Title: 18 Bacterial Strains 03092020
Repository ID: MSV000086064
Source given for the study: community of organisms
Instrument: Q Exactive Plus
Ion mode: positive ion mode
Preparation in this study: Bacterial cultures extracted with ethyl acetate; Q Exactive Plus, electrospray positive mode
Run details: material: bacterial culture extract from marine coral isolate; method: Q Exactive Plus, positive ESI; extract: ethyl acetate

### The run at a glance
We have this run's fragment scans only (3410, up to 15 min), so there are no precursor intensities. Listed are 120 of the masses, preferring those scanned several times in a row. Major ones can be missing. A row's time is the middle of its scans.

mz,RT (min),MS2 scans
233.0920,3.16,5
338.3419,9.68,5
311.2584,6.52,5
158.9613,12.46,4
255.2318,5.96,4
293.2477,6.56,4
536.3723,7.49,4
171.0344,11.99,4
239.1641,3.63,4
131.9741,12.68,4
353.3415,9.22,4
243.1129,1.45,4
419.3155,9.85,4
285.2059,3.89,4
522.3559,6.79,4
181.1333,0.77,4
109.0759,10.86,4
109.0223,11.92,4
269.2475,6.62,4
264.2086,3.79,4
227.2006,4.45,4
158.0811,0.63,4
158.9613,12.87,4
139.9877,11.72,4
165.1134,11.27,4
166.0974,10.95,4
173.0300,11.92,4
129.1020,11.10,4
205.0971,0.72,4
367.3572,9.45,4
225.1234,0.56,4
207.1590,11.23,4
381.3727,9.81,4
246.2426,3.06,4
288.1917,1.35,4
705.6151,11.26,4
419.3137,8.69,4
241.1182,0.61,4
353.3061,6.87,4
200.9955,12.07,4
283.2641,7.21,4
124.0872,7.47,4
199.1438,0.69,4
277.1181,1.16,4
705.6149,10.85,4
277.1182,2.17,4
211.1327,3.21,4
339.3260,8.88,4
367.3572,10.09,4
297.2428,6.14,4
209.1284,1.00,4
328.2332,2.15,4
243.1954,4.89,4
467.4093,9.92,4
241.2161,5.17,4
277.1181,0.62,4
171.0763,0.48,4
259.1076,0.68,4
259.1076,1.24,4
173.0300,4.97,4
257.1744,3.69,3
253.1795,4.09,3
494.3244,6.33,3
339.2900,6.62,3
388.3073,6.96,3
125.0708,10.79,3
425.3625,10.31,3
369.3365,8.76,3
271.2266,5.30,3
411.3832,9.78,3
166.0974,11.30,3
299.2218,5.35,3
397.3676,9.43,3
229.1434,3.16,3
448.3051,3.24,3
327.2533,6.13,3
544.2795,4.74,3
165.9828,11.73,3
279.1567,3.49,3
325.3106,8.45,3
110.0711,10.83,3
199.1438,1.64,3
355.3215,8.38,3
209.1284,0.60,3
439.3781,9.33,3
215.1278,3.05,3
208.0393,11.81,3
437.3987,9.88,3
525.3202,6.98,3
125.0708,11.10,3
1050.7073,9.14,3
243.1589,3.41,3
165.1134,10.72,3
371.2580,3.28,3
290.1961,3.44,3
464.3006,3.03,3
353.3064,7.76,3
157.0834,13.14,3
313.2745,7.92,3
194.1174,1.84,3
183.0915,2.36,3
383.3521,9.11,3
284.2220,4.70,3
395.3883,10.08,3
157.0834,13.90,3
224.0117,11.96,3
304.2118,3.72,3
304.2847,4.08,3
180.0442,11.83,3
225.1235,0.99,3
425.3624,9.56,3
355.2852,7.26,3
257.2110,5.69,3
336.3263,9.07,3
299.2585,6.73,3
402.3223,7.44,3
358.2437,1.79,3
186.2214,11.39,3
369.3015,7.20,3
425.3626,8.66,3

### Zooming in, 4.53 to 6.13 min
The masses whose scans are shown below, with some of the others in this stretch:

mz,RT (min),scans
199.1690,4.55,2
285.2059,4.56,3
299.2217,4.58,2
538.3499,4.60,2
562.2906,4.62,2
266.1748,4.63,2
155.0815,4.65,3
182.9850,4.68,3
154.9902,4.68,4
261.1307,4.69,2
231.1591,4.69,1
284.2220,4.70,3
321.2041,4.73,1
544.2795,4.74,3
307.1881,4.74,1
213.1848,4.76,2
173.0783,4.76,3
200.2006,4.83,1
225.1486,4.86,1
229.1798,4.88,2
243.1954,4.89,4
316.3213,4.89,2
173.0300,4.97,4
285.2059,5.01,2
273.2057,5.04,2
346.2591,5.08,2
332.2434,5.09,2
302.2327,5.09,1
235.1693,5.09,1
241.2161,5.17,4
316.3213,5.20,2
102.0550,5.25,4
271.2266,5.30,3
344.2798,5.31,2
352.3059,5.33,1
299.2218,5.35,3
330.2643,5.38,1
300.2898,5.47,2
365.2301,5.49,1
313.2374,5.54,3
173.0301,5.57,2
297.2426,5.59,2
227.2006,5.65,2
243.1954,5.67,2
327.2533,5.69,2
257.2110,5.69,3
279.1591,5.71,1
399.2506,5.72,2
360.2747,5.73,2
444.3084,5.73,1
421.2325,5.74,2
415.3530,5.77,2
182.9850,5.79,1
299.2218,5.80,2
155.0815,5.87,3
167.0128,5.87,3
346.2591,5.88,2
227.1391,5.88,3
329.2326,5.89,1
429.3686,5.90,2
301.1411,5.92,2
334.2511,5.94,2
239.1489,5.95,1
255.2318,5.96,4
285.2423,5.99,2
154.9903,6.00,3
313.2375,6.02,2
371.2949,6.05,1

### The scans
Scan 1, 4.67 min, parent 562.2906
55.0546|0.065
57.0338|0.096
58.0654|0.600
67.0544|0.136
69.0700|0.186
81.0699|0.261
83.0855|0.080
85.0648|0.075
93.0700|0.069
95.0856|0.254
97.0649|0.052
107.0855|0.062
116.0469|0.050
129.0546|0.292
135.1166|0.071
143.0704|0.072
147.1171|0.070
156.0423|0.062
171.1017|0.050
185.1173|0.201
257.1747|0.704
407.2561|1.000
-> Low-mass fragments fit 147.1171 C11H15+, 143.0704 C7H11O3+, 135.1166 C10H15+, 107.0855 C8H11+, 95.0856 C7H11+, 93.0700 C7H9+, 83.0855 C6H11+, 81.0699 C6H9+, 69.0700 C5H9+, 67.0544 C5H7+, 58.0654 C3H8N+, 57.0338 C3H5O+, 55.0546 C4H7+. Ranked ion formulas (unconfirmed): C30H45NO7P+ 0.08.

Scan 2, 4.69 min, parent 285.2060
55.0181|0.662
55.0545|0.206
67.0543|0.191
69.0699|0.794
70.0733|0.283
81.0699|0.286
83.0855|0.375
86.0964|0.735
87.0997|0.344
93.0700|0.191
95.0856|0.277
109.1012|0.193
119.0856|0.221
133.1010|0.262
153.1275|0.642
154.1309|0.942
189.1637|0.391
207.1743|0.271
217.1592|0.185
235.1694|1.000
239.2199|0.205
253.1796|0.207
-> Mass differences fit CH4O to 253.1796. Low-mass fragments fit 109.1012 C8H13+, 95.0856 C7H11+, 93.0700 C7H9+, 86.0964 C5H12N+, 83.0855 C6H11+, 81.0699 C6H9+, 69.0699 C5H9+, 67.0543 C5H7+, 55.0545 C4H7+, 55.0181 C3H3O+.

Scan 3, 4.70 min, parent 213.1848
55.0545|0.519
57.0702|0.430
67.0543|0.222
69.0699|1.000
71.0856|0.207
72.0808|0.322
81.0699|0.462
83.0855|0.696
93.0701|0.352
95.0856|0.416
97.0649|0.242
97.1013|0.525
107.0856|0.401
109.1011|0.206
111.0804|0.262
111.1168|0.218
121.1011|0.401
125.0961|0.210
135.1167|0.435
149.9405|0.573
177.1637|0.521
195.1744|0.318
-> Mass differences fit H2O to 195.1744, 2 H2O to 177.1637. Low-mass fragments fit 111.1168 C8H15+, 109.1011 C8H13+, 97.1013 C7H13+, 97.0649 C6H9O+, 95.0856 C7H11+, 83.0855 C6H11+, 81.0699 C6H9+, 71.0856 C5H11+, 69.0699 C5H9+, 67.0543 C5H7+, 57.0702 C4H9+, 55.0545 C4H7+.

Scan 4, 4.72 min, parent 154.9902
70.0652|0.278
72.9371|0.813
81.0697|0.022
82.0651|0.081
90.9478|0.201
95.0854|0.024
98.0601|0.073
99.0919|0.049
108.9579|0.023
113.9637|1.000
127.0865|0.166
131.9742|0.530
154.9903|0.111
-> Reads as iron adduct ion (FeC4H7N2O+).

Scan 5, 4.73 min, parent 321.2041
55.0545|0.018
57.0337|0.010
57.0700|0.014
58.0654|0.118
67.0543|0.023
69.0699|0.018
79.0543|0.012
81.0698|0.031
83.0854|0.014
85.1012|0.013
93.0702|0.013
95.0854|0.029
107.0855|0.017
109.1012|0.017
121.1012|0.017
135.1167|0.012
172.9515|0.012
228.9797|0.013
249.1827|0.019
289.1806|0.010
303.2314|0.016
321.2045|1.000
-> Best ion formula, uncertain: C17H30NaO4+. Another ion of the same compound would help confirm this.
Peak assignments: 55.0545 = C4H7+; 57.0337 = C3H5O+; 57.0700 = C4H9+; 67.0543 = C5H7+; 69.0699 = C5H9+; 79.0543 = C6H7+; 81.0698 = C6H9+; 83.0854 = C6H11+; 85.1012 = C6H13+; 93.0702 = C7H9+; 95.0854 = C7H11+; 107.0855 = C8H11+; 109.1012 = C8H13+; 135.1167 = C10H15+ loss of C7H15NaO4; 249.1827 = C14H26NaO2+ loss of C3H4O2; 321.2045 = C17H30NaO4+ (precursor)

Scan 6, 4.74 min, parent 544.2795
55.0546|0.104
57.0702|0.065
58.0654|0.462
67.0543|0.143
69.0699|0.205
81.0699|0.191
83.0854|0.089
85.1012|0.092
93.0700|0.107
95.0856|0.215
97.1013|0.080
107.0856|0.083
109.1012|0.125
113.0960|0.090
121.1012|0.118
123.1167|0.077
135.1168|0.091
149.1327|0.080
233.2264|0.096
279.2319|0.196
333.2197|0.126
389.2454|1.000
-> Low-mass fragments fit 149.1327 C11H17+, 135.1168 C10H15+, 123.1167 C9H15+, 109.1012 C8H13+, 107.0856 C8H11+, 97.1013 C7H13+, 95.0856 C7H11+, 93.0700 C7H9+, 85.1012 C6H13+, 83.0854 C6H11+, 81.0699 C6H9+, 69.0699 C5H9+, 67.0543 C5H7+, 58.0654 C3H8N+, 57.0702 C4H9+, 55.0546 C4H7+.

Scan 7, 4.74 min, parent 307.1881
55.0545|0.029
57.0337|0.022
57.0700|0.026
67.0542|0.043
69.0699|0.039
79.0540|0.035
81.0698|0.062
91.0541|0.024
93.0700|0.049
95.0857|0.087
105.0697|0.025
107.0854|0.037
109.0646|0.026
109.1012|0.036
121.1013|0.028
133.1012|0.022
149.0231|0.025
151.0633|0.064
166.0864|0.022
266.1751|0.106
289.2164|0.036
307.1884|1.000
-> Best ion formula, uncertain: C16H28NaO4+. Another ion of the same compound would help confirm this.
Peak assignments: 55.0545 = C4H7+; 57.0337 = C3H5O+; 57.0700 = C4H9+; 67.0542 = C5H7+; 69.0699 = C5H9+; 79.0540 = C6H7+; 81.0698 = C6H9+; 91.0541 = C7H7+; 93.0700 = C7H9+; 95.0857 = C7H11+; 105.0697 = C8H9+; 107.0854 = C8H11+; 109.0646 = C7H9O+ loss of C9H19NaO3; 109.1012 = C8H13+ loss of C8H15NaO4; 133.1012 = C10H13+; 307.1884 = C16H28NaO4+ (precursor)

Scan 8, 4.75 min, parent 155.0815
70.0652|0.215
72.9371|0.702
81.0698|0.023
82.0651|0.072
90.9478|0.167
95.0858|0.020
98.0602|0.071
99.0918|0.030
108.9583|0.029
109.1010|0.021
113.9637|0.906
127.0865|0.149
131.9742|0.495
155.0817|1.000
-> The ion is C7H11N2O2+. Some main peaks are unassigned, so the spectrum may be mixed.

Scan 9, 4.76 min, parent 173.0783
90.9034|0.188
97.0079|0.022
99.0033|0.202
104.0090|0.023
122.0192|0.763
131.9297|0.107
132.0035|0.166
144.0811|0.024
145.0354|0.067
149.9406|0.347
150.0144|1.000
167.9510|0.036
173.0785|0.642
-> Best ion formula, uncertain: C6H14NaO4+. This spectrum alone may not be enough to confirm it. Some main peaks are unassigned, so the spectrum may be mixed.

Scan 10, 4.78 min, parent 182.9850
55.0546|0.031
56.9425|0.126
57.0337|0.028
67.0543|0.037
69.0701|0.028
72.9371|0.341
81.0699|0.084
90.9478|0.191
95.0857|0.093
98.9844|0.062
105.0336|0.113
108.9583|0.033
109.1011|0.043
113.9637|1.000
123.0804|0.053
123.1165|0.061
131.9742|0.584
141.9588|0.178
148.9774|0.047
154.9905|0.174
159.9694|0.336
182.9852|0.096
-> Likely inorganic or metal-containing ion. This scan alone may not settle the call.

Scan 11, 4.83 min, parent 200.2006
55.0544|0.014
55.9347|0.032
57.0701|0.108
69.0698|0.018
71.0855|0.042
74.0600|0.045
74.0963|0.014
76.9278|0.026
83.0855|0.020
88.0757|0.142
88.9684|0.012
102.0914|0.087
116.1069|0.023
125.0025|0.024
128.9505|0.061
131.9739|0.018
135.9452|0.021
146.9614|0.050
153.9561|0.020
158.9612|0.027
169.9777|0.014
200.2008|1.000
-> Tentatively Dodecanamide, CCCCCCCCCCCC(N)=O or a related isomer (C12H25NO, [M+H]+).
Peak assignments: 55.0544 = C4H7+ loss of C8H19NO; 57.0701 = C4H9+ loss of C8H17NO; 69.0698 = C5H9+ loss of C7H17NO; 71.0855 = C5H11+ loss of C7H15NO; 74.0600 = C3H8NO+ loss of C9H18; 74.0963 = C4H12N+ loss of C8H14O; 83.0855 = C6H11+ loss of C6H15NO; 88.0757 = C4H10NO+ loss of C8H16; 102.0914 = C5H12NO+ loss of C7H14; 116.1069 = C6H14NO+ loss of C6H12; 200.2008 = C12H26NO+ (precursor)

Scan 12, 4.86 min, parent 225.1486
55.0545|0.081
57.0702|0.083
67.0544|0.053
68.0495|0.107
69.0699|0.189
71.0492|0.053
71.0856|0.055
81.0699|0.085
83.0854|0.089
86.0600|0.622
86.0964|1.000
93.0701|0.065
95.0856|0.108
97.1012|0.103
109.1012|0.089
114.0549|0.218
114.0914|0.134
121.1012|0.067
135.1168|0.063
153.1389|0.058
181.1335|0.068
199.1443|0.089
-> Low-mass fragments fit 153.1389 C9H17N2+, 135.1168 C10H15+, 109.1012 C8H13+, 97.1012 C7H13+, 95.0856 C7H11+, 93.0701 C7H9+, 86.0964 C5H12N+, 83.0854 C6H11+, 81.0699 C6H9+, 71.0856 C5H11+, 69.0699 C5H9+, 67.0544 C5H7+, 57.0702 C4H9+, 55.0545 C4H7+.

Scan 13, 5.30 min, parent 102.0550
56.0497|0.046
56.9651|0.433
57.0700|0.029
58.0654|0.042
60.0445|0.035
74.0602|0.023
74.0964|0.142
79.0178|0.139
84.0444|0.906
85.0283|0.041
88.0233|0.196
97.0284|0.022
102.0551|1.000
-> Ion C4H8NO2+, likely [M+H]+ of C4H7NO2; structure open.

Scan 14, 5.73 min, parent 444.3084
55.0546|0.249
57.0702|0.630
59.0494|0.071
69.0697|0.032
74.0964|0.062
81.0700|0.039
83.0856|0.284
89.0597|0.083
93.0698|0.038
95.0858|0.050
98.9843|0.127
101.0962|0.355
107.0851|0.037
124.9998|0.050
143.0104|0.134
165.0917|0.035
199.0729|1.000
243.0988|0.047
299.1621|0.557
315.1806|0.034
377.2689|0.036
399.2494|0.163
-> Ion C20H47NO7P+, likely [M+NH4]+ of C20H43O7P; structure open.
Peak assignments: 55.0546 = C4H7+; 57.0702 = C4H9+; 59.0494 = C3H7O+; 83.0856 = C6H11+; 89.0597 = C4H9O2+; 95.0858 = C7H11+; 98.9843 = H4O4P+; 101.0962 = C6H13O+; 124.9998 = C2H6O4P+; 143.0104 = C2H8O5P+; 199.0729 = C6H16O5P+; 243.0988 = C8H20O6P+; 299.1621 = C12H28O6P+ loss of C8H19NO; 399.2494 = C18H40O7P+ loss of C2H7N

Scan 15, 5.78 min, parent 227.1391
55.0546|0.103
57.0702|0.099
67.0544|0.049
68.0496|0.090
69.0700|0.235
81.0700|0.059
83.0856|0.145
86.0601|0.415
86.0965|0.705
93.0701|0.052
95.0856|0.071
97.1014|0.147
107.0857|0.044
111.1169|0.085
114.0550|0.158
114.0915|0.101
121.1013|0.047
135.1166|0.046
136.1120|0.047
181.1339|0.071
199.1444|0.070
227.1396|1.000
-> Tentatively cyclo(L-Leu-L-4-Hyp), CC(C)CC1NC(=O)C2CC(O)CN2C1=O or a related isomer (C11H18N2O3, [M+H]+).
Chance of each structure for C11H18N2O3 [M+H]+: cyclo(L-Leu-L-4-Hyp), CC(C)CC1NC(=O)C2CC(O)CN2C1=O (0.11); CC(C)CC1NC(=O)C2C(O)CCN2C1=O (0.06); CCC(C)C1NC(=O)C2CC(O)CN2C1=O (0.05); CCC(C)C1NC(=O)C2C(O)CCN2C1=O (0.05); not listed (0.73)
Peak assignments: 55.0546 = C4H7+ loss of C7H12N2O3; 57.0702 = C4H9+ loss of C7H10N2O3; 67.0544 = C5H7+ loss of C6H12N2O3; 68.0496 = C4H6N+ loss of C7H13NO3; 69.0700 = C5H9+ loss of C6H10N2O3; 81.0700 = C6H9+ loss of C5H10N2O3; 83.0856 = C6H11+ loss of C5H8N2O3; 86.0601 = C4H8NO+ loss of C7H11NO2; 86.0965 = C5H12N+ loss of C6H7NO3; 93.0701 = C7H9+ loss of C4H10N2O3; 95.0856 = C7H11+ loss of C4H8N2O3; 97.1014 = C7H13+ loss of C4H6N2O3; 107.0857 = C8H11+ loss of C3H8N2O3; 111.1169 = C8H15+ loss of C3H4N2O3; 114.0550 = C5H8NO2+ loss of C6H11NO; 114.0915 = C6H12NO+ loss of C5H7NO2; 135.1166 = C10H15+ loss of CH4N2O3; 136.1120 = C9H14N+ loss of C2H5NO3; 181.1339 = C10H17N2O+ loss of CH2O2; 199.1444 = C10H19N2O2+ loss of CO; 227.1396 = C11H19N2O3+ (precursor)

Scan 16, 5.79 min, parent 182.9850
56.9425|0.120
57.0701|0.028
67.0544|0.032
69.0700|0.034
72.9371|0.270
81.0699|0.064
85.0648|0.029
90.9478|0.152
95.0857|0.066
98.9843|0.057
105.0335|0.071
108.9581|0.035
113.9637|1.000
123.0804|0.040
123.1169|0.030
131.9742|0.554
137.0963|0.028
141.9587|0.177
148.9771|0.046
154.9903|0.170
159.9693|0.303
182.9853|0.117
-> Likely inorganic or metal-containing ion. This scan alone may not settle the call.

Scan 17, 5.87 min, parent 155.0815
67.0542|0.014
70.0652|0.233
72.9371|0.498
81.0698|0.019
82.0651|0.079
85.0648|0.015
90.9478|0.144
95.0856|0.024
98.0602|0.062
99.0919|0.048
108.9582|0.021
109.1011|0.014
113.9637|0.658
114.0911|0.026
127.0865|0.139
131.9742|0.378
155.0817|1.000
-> The ion is C7H11N2O2+. Some main peaks are unassigned, so the spectrum may be mixed.

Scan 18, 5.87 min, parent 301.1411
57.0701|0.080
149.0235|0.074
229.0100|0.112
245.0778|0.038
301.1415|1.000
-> The ion is C16H22NaO4+.
Peak assignments: 57.0701 = C4H9+; 149.0235 = C8H5O3+ loss of C8H17NaO; 245.0778 = C12H14NaO4+ loss of C4H8; 301.1415 = C16H22NaO4+ (precursor)

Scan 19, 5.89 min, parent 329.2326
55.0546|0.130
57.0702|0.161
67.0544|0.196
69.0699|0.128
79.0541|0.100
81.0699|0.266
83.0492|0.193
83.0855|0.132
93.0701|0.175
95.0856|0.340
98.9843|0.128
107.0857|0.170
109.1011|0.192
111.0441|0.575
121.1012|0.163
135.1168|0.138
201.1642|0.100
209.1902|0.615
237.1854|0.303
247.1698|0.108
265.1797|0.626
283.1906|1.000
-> Ion C18H33O5+, likely [M+H]+ of C18H32O5; structure open.
Peak assignments: 55.0546 = C4H7+; 57.0702 = C4H9+; 67.0544 = C5H7+; 69.0699 = C5H9+; 79.0541 = C6H7+; 81.0699 = C6H9+; 83.0492 = C5H7O+; 83.0855 = C6H11+; 93.0701 = C7H9+; 95.0856 = C7H11+; 107.0857 = C8H11+; 109.1011 = C8H13+; 111.0441 = C6H7O2+; 135.1168 = C10H15+ loss of C8H18O5; 201.1642 = C15H21+; 209.1902 = C14H25O+ loss of C4H8O4; 237.1854 = C15H25O2+ loss of C3H8O3; 247.1698 = C16H23O2+; 265.1797 = C16H25O3+; 283.1906 = C16H27O4+ loss of C2H6O

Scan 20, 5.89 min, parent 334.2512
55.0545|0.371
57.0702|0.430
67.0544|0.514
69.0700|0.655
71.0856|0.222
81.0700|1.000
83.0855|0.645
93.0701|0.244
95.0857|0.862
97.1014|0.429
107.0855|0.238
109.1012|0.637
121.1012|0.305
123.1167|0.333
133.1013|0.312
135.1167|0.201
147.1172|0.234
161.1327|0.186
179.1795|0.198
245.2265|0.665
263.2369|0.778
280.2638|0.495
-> Low-mass fragments fit 161.1327 C12H17+, 147.1172 C11H15+, 135.1167 C10H15+, 133.1013 C10H13+, 123.1167 C9H15+, 109.1012 C8H13+, 107.0855 C8H11+, 97.1014 C7H13+, 95.0857 C7H11+, 93.0701 C7H9+, 83.0855 C6H11+, 81.0700 C6H9+, 71.0856 C5H11+, 69.0700 C5H9+, 67.0544 C5H7+, 57.0702 C4H9+, 55.0545 C4H7+.

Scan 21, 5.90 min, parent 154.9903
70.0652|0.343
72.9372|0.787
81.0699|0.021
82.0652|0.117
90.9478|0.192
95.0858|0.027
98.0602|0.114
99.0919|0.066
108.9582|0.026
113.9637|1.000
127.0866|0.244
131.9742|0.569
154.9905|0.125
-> Reads as iron adduct ion (FeC4H7N2O+).

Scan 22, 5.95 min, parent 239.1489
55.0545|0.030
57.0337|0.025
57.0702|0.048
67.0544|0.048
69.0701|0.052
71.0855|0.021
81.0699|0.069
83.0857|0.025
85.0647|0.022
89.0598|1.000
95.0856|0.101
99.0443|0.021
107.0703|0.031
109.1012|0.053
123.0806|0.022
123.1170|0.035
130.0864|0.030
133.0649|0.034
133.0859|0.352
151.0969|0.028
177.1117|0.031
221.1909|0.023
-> [M+H]+ of C10H22O6, probably pentaethylene glycol, OCCOCCOCCOCCOCCO.
Chance of each structure for C10H22O6 [M+H]+: pentaethylene glycol, OCCOCCOCCOCCOCCO (0.86); not listed (0.14)
Peak assignments: 57.0702 = C4H9+ loss of C6H14O6; 67.0544 = C5H7+; 69.0701 = C5H9+; 81.0699 = C6H9+; 89.0598 = C4H9O2+ (piece *CCOCCO); 95.0856 = C7H11+; 109.1012 = C8H13+; 133.0859 = C6H13O3+ (piece *CCOCCOCCO)

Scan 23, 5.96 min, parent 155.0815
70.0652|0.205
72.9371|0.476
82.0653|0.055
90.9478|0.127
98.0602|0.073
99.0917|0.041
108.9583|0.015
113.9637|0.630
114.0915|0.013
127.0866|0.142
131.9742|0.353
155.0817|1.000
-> The ion is C7H11N2O2+. Some main peaks are unassigned, so the spectrum may be mixed.

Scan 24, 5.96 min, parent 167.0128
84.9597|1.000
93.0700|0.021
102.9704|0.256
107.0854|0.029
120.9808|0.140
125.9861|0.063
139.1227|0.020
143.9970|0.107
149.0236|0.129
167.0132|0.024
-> Likely inorganic or metal-containing ion.

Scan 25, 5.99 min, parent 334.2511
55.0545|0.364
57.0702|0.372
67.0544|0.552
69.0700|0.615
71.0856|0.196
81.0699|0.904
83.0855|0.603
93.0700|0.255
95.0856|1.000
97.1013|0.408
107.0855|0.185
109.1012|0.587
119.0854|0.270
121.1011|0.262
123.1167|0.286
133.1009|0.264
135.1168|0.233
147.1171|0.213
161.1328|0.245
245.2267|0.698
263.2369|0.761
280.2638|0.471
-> Low-mass fragments fit 161.1328 C12H17+, 147.1171 C11H15+, 135.1168 C10H15+, 133.1009 C10H13+, 123.1167 C9H15+, 119.0854 C9H11+, 109.1012 C8H13+, 107.0855 C8H11+, 97.1013 C7H13+, 95.0856 C7H11+, 93.0700 C7H9+, 83.0855 C6H11+, 81.0699 C6H9+, 71.0856 C5H11+, 69.0700 C5H9+, 67.0544 C5H7+, 57.0702 C4H9+, 55.0545 C4H7+.

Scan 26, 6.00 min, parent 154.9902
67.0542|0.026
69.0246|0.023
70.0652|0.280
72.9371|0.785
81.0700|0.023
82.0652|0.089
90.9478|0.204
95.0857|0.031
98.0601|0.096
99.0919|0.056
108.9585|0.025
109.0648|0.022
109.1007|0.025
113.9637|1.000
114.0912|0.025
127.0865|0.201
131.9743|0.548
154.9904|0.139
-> Reads as iron adduct ion (FeC4H7N2O+).

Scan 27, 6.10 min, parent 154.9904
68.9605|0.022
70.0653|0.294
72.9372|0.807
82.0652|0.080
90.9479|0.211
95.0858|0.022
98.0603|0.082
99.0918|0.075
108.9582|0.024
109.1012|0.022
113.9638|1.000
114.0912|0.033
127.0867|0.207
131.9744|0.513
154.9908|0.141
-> Reads as iron adduct ion (FeC4H7N2O+).

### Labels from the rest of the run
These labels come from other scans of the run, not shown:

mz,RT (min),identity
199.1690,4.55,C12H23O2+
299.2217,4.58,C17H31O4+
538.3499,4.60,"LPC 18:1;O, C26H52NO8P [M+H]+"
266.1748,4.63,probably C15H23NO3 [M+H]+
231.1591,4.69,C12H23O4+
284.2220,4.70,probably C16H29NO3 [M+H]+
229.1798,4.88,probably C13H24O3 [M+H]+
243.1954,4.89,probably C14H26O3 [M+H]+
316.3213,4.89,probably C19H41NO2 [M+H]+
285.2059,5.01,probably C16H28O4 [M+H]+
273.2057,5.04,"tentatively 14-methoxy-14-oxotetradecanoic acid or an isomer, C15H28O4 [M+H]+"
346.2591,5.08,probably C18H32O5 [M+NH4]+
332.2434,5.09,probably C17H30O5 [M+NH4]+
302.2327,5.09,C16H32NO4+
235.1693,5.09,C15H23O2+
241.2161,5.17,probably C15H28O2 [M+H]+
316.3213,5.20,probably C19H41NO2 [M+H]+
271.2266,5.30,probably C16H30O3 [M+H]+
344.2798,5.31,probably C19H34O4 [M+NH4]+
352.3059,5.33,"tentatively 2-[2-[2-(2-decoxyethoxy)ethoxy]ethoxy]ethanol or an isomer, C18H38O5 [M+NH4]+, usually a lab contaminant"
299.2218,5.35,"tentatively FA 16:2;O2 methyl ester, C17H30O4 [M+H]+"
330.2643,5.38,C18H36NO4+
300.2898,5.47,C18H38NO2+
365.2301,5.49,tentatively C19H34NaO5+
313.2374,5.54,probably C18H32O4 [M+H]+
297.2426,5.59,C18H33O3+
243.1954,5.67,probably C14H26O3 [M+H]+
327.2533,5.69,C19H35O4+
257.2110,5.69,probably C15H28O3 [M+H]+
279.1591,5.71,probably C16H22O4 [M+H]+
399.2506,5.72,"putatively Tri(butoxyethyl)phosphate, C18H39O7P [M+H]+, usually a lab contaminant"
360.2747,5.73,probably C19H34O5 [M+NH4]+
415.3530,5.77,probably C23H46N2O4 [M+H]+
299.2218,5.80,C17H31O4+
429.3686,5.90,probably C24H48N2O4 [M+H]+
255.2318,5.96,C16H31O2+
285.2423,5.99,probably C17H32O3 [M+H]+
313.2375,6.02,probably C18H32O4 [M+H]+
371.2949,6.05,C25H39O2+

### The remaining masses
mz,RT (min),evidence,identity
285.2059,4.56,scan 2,unknown
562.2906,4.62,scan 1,unknown
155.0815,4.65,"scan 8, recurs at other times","probably C7H11N2O2+ (the spectrum may be mixed) (perhaps background, or a peak's tail)"
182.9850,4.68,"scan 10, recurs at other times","probably an inorganic or metal-containing ion (perhaps background, or a peak's tail)"
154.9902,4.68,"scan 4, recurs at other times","probably an iron adduct ion (perhaps background, or a peak's tail)"
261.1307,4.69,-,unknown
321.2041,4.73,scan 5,tentatively C17H30NaO4+
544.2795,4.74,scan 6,unknown
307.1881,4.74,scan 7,tentatively C16H28NaO4+
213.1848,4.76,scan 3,unknown
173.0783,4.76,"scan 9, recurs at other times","tentatively C6H14NaO4+ (the spectrum may be mixed) (perhaps background, or a peak's tail)"
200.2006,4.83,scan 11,"tentatively Dodecanamide or an isomer, C12H25NO [M+H]+, usually a lab contaminant"
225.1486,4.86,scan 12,unknown
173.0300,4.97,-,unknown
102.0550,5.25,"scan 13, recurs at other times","probably C4H7NO2 [M+H]+ (perhaps background, or a peak's tail)"
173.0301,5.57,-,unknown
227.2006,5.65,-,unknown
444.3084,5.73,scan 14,probably C20H43O7P [M+NH4]+
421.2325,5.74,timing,"probably [M+Na]+ of the molecule that gives 399.2506 (putatively Tri(butoxyethyl)phosphate), usually a lab contaminant"
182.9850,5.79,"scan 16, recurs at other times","probably an inorganic or metal-containing ion (perhaps background, or a peak's tail)"
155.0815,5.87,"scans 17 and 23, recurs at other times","probably C7H11N2O2+ (the spectrum may be mixed) (perhaps background, or a peak's tail)"
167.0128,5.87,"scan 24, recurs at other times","probably an inorganic or metal-containing ion (perhaps background, or a peak's tail)"
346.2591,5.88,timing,probably [M+NH4]+ of the molecule that gives 329.2326 (C18H32O5)
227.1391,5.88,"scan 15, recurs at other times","tentatively cyclo(L-Leu-L-4-Hyp) or an isomer, C11H18N2O3 [M+H]+ (perhaps background, or a peak's tail)"
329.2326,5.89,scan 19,probably C18H32O5 [M+H]+
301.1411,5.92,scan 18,C16H22NaO4+
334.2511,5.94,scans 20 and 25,unknown
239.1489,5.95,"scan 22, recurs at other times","likely pentaethylene glycol, C10H22O6 [M+H]+, usually a lab contaminant (perhaps background, or a peak's tail)"
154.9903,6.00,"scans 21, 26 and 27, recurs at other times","probably an iron adduct ion (perhaps background, or a peak's tail)"

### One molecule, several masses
- At 5.72 min, 2 masses probably come from one molecule, putatively Tri(butoxyethyl)phosphate (C18H39O7P), usually a lab contaminant: 399.2506 [M+H]+ and 421.2325 [M+Na]+.
- At 5.89 min, 2 masses probably come from one molecule, C18H32O5: 329.2326 [M+H]+ and 346.2591 [M+NH4]+.